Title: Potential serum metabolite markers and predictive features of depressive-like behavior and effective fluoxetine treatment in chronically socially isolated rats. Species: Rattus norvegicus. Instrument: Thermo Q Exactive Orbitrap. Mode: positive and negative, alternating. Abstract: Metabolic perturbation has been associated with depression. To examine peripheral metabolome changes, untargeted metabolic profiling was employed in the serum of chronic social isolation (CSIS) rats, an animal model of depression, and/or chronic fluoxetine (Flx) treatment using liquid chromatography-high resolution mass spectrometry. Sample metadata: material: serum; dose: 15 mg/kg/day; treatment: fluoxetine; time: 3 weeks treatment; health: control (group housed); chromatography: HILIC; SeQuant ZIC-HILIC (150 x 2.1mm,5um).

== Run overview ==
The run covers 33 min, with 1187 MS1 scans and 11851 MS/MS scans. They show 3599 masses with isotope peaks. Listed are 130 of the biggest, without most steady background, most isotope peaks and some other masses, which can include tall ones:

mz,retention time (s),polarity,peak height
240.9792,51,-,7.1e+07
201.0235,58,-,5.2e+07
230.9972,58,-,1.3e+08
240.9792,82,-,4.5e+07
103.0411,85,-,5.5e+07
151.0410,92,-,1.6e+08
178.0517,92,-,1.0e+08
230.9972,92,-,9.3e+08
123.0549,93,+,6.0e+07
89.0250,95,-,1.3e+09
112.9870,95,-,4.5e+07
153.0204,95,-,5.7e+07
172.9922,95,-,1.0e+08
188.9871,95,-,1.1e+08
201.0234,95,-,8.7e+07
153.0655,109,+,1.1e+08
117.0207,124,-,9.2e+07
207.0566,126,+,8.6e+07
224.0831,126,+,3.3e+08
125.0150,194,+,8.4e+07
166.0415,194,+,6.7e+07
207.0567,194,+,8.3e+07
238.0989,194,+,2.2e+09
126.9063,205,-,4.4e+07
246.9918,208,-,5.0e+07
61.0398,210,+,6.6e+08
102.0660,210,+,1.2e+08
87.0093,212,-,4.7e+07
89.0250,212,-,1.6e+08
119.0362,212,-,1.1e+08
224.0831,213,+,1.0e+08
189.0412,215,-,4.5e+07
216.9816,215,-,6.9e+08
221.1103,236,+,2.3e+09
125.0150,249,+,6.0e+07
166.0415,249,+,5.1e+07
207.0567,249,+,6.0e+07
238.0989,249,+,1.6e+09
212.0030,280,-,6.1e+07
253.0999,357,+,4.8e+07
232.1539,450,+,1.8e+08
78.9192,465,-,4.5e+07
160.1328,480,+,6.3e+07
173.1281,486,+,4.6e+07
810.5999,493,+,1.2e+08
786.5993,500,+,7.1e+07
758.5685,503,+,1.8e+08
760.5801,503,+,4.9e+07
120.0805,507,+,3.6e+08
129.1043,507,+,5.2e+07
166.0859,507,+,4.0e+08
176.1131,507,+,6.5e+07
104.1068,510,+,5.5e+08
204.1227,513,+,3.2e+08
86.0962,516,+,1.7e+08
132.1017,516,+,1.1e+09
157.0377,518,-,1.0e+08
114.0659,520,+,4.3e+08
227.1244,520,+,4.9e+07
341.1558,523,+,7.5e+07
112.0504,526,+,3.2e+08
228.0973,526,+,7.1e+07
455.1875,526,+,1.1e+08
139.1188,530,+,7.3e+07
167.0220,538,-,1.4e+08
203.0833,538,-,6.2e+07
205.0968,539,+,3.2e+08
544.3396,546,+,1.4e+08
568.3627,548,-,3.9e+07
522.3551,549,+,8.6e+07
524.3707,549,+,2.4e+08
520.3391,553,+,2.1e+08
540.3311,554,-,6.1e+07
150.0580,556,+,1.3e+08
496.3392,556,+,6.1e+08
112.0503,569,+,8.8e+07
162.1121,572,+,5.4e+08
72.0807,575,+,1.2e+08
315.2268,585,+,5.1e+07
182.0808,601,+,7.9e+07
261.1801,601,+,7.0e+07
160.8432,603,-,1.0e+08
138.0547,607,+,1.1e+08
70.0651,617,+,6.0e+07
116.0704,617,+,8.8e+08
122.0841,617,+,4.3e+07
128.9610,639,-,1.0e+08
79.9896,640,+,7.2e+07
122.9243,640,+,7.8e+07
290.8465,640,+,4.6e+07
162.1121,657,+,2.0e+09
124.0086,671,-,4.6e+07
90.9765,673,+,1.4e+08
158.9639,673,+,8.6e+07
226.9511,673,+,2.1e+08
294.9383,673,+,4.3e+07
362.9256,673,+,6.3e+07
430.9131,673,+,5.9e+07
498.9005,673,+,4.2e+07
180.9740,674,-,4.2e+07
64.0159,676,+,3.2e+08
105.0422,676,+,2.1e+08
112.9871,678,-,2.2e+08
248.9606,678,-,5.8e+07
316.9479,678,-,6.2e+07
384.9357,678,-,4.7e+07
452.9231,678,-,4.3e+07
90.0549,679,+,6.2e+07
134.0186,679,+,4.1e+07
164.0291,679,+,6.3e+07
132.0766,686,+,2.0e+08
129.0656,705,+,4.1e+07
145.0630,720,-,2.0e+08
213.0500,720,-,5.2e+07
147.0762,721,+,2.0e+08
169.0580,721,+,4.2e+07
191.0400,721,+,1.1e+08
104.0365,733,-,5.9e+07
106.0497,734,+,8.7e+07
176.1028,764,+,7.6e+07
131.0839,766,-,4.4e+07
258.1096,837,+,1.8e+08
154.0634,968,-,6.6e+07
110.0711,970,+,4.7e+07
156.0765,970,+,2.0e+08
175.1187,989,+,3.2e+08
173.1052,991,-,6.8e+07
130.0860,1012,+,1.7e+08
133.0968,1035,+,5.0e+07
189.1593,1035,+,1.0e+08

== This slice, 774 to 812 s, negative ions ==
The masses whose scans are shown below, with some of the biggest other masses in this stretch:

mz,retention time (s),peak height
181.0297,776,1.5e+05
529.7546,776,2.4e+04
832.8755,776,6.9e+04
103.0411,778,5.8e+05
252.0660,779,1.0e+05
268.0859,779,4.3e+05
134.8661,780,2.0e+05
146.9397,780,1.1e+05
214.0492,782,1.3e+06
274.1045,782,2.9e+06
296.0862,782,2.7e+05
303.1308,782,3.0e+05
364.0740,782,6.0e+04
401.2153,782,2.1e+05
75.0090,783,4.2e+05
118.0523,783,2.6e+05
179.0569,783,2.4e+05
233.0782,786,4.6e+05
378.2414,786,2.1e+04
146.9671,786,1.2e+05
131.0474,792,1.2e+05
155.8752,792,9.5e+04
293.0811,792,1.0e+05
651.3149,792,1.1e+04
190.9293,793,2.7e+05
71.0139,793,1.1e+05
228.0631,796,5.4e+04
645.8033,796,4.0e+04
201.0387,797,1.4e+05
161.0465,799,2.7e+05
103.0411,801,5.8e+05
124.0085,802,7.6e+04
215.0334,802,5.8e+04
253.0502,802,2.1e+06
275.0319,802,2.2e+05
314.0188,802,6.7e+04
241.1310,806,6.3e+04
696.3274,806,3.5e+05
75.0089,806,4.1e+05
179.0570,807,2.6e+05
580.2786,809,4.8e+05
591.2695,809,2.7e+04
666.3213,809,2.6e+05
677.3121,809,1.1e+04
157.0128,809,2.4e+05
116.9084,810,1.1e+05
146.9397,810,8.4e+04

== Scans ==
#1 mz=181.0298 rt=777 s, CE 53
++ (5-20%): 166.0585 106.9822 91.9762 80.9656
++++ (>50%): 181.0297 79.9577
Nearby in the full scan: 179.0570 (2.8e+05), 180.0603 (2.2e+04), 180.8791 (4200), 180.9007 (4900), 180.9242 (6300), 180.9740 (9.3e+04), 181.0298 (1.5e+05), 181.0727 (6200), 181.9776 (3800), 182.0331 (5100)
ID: [M-H]- of C4H10N2O4S; a weak lead is NC(=O)CNCCS(=O)(=O)O or something close to it. Confidence 0.60.
Peaks:
181.0297: C4H9N2O4S- (precursor)
80.9656: HO3S- (C4H8N2O lost)
Chance of each structure for C4H10N2O4S [M-H]-:
NC(=O)CNCCS(=O)(=O)O: 0.41
2-[(2-aminoacetyl)amino]ethanesulfonic acid, NCC(=O)NCCS(=O)(=O)O: 0.04
none of these: 0.55

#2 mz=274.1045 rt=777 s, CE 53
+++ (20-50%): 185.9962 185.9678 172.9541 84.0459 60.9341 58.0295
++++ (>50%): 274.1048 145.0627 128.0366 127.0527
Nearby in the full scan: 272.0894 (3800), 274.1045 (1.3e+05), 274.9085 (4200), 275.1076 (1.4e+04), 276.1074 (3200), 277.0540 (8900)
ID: Likely formula C10H17N3O6 ([M-H]-, ion C10H16N3O6-). Confidence 0.85. Likely class: Carboxylic acids and derivatives. A better scan would help confirm this.
Peaks:
274.1048: C10H16N3O6- (precursor)
145.0627: C5H9N2O3- (C5H7NO3 lost)
128.0366: C5H6NO3- (C5H10N2O3 lost)
127.0527: C5H7N2O2- (C5H9NO4 lost)
84.0459: C4H6NO- (C6H10N2O5 lost)
58.0295: C2H4NO-
Chance of each structure for C10H17N3O6 [M-H]-:
gamma-Glutamylglutamine, NC(=O)CCC(NC(=O)CCC(N)C(=O)O)C(=O)O: 0.28
none of these: 0.72

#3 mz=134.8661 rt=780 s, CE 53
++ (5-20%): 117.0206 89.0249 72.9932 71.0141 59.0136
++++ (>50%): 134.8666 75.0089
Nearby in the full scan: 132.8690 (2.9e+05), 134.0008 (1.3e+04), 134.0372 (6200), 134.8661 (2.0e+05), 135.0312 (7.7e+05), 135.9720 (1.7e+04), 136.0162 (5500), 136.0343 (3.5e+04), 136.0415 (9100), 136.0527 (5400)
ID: No confident match or formula. The spectrum may be mixed.

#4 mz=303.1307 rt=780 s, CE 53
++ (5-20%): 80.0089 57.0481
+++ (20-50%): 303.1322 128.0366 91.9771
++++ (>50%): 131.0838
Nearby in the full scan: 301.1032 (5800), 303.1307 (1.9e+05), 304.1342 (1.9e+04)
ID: [M-H]- of C11H20N4O6; a weak lead is gamma-glutamylcitrulline, NC(=O)NCCCC(NC(=O)CCC(N)C(=O)O)C(=O)O or something close to it. Confidence 0.51.
Peaks:
303.1322: C11H19N4O6- (precursor)
131.0838: C5H11N2O2- (C6H8N2O4 lost)
128.0366: C5H6NO3- (C6H13N3O3 lost)
Chance of each structure for C11H20N4O6 [M-H]-:
gamma-glutamylcitrulline, NC(=O)NCCCC(NC(=O)CCC(N)C(=O)O)C(=O)O: 0.42
nopaline, N=C(NCCCC(N)C(=O)O)NC(CCC(=O)O)C(=O)O: 0.13
none of these: 0.45

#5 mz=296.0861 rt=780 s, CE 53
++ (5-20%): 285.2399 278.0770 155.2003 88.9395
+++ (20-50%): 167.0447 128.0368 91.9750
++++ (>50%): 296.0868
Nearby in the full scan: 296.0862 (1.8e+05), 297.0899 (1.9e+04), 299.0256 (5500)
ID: Comes out with scan 2, and the two masses fit one molecule, C10H17N3O6, as [M-H]- there and [M+Na-2H]- here. The ion is then C10H15N3NaO6-.
Peaks:
296.0868: C10H15N3NaO6- (precursor)
278.0770: C10H13N3NaO5- (H2O lost)
167.0447: C5H8N2NaO3- (C5H7NO3 lost)
128.0368: C6H5N2Na-•

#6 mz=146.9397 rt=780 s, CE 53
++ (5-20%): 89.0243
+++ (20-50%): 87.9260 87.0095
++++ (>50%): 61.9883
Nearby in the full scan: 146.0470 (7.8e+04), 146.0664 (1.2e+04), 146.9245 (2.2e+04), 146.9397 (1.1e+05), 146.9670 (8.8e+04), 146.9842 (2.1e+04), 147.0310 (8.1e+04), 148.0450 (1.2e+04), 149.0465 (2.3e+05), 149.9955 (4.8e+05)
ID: Likely inorganic or metal-containing ion. A better scan would help confirm this. Confidence 0.78. The spectrum may be mixed.

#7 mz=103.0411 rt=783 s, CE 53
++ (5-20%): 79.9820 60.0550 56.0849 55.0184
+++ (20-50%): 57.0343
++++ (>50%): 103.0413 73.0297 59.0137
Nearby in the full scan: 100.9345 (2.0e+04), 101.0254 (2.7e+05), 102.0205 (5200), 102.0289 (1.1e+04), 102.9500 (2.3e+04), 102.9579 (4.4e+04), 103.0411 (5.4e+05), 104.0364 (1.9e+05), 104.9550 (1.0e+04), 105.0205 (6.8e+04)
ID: Not annotated.

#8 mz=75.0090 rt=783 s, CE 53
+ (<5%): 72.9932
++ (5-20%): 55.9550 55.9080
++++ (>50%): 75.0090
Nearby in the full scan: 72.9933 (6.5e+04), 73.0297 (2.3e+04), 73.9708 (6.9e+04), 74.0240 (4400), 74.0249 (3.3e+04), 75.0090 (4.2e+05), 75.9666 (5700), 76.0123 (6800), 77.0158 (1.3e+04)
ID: Best ion formula, uncertain: C2H3O3-.

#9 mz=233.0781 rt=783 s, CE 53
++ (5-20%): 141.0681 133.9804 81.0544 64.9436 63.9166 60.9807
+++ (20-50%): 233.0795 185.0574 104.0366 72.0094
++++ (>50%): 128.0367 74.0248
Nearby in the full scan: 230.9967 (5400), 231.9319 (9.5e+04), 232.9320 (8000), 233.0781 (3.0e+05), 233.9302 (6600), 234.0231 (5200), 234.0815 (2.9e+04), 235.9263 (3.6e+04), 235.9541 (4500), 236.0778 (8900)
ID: Composition C8H13N2O6-; not identified further. Confidence 0.99. Likely class: Carboxylic acids and derivatives.
Peaks:
233.0795: C8H13N2O6- (precursor)
185.0574: C7H9N2O4- (CH4O2 lost)
141.0681: C6H9N2O2- (C2H4O4 lost)
104.0366: C3H6NO3- (C5H7NO3 lost)
74.0248: C2H4NO2- (C6H9NO4 lost)
72.0094: C2H2NO2- (C6H11NO4 lost)

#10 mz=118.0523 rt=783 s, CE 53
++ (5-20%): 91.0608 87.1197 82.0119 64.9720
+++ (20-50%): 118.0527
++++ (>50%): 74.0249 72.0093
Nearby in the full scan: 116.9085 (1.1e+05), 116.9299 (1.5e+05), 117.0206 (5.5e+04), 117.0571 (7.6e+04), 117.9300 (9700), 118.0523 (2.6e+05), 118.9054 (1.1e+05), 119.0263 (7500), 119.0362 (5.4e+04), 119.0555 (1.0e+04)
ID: No annotation.

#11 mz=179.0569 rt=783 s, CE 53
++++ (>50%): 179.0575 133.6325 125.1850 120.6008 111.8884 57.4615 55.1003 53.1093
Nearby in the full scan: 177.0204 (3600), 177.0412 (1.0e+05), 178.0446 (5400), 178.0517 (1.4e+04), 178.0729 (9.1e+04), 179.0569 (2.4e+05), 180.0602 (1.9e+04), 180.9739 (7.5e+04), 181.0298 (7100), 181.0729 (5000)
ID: Best ion formula, uncertain: C7H7N4O2-. A better scan would help confirm this. Some main peaks are unassigned, so the spectrum may be mixed.

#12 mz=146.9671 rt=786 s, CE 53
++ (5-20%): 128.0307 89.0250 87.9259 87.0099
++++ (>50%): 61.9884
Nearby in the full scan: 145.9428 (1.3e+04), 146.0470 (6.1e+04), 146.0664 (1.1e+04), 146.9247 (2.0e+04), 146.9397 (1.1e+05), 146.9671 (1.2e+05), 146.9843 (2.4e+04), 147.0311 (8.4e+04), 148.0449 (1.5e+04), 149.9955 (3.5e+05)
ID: Likely inorganic or metal-containing ion. A better scan would help confirm this. Confidence 0.78. The spectrum may be mixed.

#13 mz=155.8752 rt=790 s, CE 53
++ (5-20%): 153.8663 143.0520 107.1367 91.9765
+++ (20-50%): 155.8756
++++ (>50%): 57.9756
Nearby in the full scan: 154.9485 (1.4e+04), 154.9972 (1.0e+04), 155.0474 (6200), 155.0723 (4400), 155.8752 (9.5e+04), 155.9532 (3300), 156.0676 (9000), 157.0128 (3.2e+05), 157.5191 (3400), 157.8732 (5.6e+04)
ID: Likely inorganic or metal-containing ion. Confidence 0.65.

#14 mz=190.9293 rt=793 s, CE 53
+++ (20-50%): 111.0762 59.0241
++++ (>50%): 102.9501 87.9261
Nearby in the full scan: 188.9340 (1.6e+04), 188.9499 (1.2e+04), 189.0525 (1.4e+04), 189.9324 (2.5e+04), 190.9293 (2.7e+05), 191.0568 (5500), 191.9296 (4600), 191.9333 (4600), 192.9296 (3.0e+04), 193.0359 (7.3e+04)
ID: Likely inorganic or metal-containing ion. A better scan would help confirm this. Confidence 0.78.

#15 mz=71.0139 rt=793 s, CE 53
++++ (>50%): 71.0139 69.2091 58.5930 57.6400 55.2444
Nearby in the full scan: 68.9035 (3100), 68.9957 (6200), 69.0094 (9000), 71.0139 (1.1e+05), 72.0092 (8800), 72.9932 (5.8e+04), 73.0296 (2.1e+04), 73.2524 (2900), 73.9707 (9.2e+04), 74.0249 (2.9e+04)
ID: Best ion formula, uncertain: C3H3O2-. This ion alone may not settle the call. Some main peaks are unassigned, so the spectrum may be mixed.

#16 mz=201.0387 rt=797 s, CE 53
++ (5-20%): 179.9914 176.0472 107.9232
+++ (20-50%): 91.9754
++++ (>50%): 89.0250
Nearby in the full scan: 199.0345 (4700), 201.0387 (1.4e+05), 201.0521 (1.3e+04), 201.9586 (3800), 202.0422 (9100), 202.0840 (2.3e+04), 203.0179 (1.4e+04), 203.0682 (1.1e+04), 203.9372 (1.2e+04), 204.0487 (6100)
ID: Best ion formula, uncertain: C7H6N4NaO2-. This ion alone may not settle the call. Confidence 0.80.

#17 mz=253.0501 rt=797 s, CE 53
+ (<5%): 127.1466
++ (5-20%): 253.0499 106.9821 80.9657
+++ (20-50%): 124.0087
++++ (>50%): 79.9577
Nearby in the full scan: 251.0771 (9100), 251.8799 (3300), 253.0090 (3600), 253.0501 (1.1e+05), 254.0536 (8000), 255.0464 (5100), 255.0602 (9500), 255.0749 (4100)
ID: Likely calcium adduct ion: CaC9H13N2O4-. Confidence 0.68.

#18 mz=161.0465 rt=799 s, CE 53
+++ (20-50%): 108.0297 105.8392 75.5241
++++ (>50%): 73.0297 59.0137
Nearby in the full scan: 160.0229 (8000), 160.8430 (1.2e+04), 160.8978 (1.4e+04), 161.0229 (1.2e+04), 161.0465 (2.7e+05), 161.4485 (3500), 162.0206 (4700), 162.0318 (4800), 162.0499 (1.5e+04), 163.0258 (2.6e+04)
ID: Best ion formula, uncertain: C6H9O5-. Confidence 0.75.
Peaks:
73.0297: C3H5O2- (C3H4O3 lost)
59.0137: C2H3O2- (C4H6O3 lost)

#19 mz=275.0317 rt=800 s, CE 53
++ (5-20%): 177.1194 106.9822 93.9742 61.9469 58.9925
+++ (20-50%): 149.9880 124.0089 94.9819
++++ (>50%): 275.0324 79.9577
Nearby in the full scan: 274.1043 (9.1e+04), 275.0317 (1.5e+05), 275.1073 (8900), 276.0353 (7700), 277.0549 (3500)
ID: Likely inorganic or metal-containing ion. Confidence 0.80.

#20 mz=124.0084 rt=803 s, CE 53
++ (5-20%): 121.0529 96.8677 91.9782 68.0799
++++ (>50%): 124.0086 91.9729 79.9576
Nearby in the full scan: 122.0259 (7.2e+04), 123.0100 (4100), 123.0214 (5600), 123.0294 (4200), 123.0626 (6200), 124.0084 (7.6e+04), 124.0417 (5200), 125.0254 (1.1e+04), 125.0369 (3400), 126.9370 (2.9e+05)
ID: Likely inorganic or metal-containing ion. Confidence 0.65.

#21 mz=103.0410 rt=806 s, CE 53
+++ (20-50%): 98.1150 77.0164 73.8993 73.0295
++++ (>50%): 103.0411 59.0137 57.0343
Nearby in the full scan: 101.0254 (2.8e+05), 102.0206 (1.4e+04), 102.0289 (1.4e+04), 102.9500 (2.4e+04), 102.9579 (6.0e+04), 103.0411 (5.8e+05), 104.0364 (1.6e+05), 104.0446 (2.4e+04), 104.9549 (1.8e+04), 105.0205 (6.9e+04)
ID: No annotation.

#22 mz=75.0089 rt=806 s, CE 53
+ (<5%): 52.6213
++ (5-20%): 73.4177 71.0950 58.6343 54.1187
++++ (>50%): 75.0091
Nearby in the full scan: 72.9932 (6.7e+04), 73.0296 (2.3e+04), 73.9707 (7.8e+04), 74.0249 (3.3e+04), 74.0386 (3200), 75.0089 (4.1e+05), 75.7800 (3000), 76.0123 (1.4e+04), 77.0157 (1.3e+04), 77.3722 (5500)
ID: Composition C2H3O3-; not identified further. A better scan would help confirm this.

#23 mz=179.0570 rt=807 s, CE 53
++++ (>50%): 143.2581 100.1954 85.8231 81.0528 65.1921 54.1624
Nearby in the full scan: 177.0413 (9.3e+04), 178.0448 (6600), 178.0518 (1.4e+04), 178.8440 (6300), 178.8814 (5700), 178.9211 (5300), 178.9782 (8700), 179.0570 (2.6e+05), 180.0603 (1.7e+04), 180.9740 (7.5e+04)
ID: Best ion formula, uncertain: C7H7N4O2-. A better scan would help confirm this. Some main peaks are unassigned, so the spectrum may be mixed.

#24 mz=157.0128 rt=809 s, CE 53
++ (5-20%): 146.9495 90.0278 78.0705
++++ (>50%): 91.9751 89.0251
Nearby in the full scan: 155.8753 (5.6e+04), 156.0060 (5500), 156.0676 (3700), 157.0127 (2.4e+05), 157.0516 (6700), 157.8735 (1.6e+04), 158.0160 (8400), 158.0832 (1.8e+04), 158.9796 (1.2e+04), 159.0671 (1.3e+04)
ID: Best ion formula, uncertain: C5H2N4NaO-. This ion alone may not settle the call. Some main peaks are unassigned, so the spectrum may be mixed.

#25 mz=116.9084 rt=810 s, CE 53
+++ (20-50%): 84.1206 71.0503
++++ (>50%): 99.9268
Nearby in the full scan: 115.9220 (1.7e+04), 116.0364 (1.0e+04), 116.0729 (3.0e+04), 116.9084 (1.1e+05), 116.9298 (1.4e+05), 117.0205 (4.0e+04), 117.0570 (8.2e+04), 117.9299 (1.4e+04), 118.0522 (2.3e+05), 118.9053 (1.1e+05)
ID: Likely inorganic or metal-containing ion. A better scan would help confirm this. Confidence 0.78. The spectrum may be mixed.

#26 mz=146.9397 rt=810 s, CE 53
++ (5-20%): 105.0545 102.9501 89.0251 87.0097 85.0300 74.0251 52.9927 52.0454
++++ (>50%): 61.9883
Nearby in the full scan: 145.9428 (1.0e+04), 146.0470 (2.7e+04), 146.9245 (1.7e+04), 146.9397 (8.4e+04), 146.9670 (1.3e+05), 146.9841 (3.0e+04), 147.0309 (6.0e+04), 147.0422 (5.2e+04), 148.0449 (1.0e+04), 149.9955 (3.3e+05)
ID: Likely inorganic or metal-containing ion. A better scan would help confirm this. Confidence 0.78. The spectrum may be mixed.

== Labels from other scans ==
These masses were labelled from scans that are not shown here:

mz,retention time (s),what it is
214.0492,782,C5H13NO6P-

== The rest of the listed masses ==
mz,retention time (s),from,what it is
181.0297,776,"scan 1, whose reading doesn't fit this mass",unlabelled
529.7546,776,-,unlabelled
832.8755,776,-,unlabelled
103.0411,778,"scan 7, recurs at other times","unlabelled (perhaps background, or a peak's tail)"
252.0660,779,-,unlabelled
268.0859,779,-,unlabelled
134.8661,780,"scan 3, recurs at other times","unlabelled (perhaps background, or a peak's tail)"
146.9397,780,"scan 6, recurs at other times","probably an inorganic or metal-containing ion (perhaps background, or a peak's tail)"
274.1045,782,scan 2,probably C10H17N3O6 [M-H]-
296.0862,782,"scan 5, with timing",probably [M+Na-2H]- of the molecule that gives 274.1045 (C10H17N3O6)
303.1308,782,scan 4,"tentatively gamma-glutamylcitrulline or an isomer, C11H20N4O6 [M-H]-"
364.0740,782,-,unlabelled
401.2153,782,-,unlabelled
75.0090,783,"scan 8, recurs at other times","tentatively C2H3O3- (perhaps background, or a peak's tail)"
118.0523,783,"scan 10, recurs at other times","unlabelled (perhaps background, or a peak's tail)"
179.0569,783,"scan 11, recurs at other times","tentatively C7H7N4O2- (the spectrum may be mixed) (perhaps background, or a peak's tail)"
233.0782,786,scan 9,C8H13N2O6-
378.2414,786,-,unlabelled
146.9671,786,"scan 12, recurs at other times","probably an inorganic or metal-containing ion (perhaps background, or a peak's tail)"
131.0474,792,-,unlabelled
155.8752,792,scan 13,probably an inorganic or metal-containing ion
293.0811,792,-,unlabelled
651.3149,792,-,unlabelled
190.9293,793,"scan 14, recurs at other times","probably an inorganic or metal-containing ion (perhaps background, or a peak's tail)"
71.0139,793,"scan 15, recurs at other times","tentatively C3H3O2- (the spectrum may be mixed) (perhaps background, or a peak's tail)"
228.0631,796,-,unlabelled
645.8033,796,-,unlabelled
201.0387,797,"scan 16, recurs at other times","tentatively C7H6N4NaO2- (perhaps background, or a peak's tail)"
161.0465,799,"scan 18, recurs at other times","tentatively C6H9O5- (perhaps background, or a peak's tail)"
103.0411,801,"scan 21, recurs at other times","unlabelled (perhaps background, or a peak's tail)"
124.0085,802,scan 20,probably an inorganic or metal-containing ion
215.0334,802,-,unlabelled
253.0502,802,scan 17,probably a calcium adduct ion
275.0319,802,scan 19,probably an inorganic or metal-containing ion
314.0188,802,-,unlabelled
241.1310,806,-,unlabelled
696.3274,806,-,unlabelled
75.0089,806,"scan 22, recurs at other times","probably C2H3O3- (perhaps background, or a peak's tail)"
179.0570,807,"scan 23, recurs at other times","tentatively C7H7N4O2- (the spectrum may be mixed) (perhaps background, or a peak's tail)"
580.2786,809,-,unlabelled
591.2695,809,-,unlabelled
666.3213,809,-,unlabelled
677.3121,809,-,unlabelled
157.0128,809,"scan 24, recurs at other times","tentatively C5H2N4NaO- (the spectrum may be mixed) (perhaps background, or a peak's tail)"
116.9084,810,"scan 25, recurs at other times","probably an inorganic or metal-containing ion (perhaps background, or a peak's tail)"
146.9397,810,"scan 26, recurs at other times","probably an inorganic or metal-containing ion (perhaps background, or a peak's tail)"

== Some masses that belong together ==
- At 782 s, 2 masses probably come from one molecule, C10H17N3O6: 274.1045 [M-H]- and 296.0862 [M+Na-2H]-.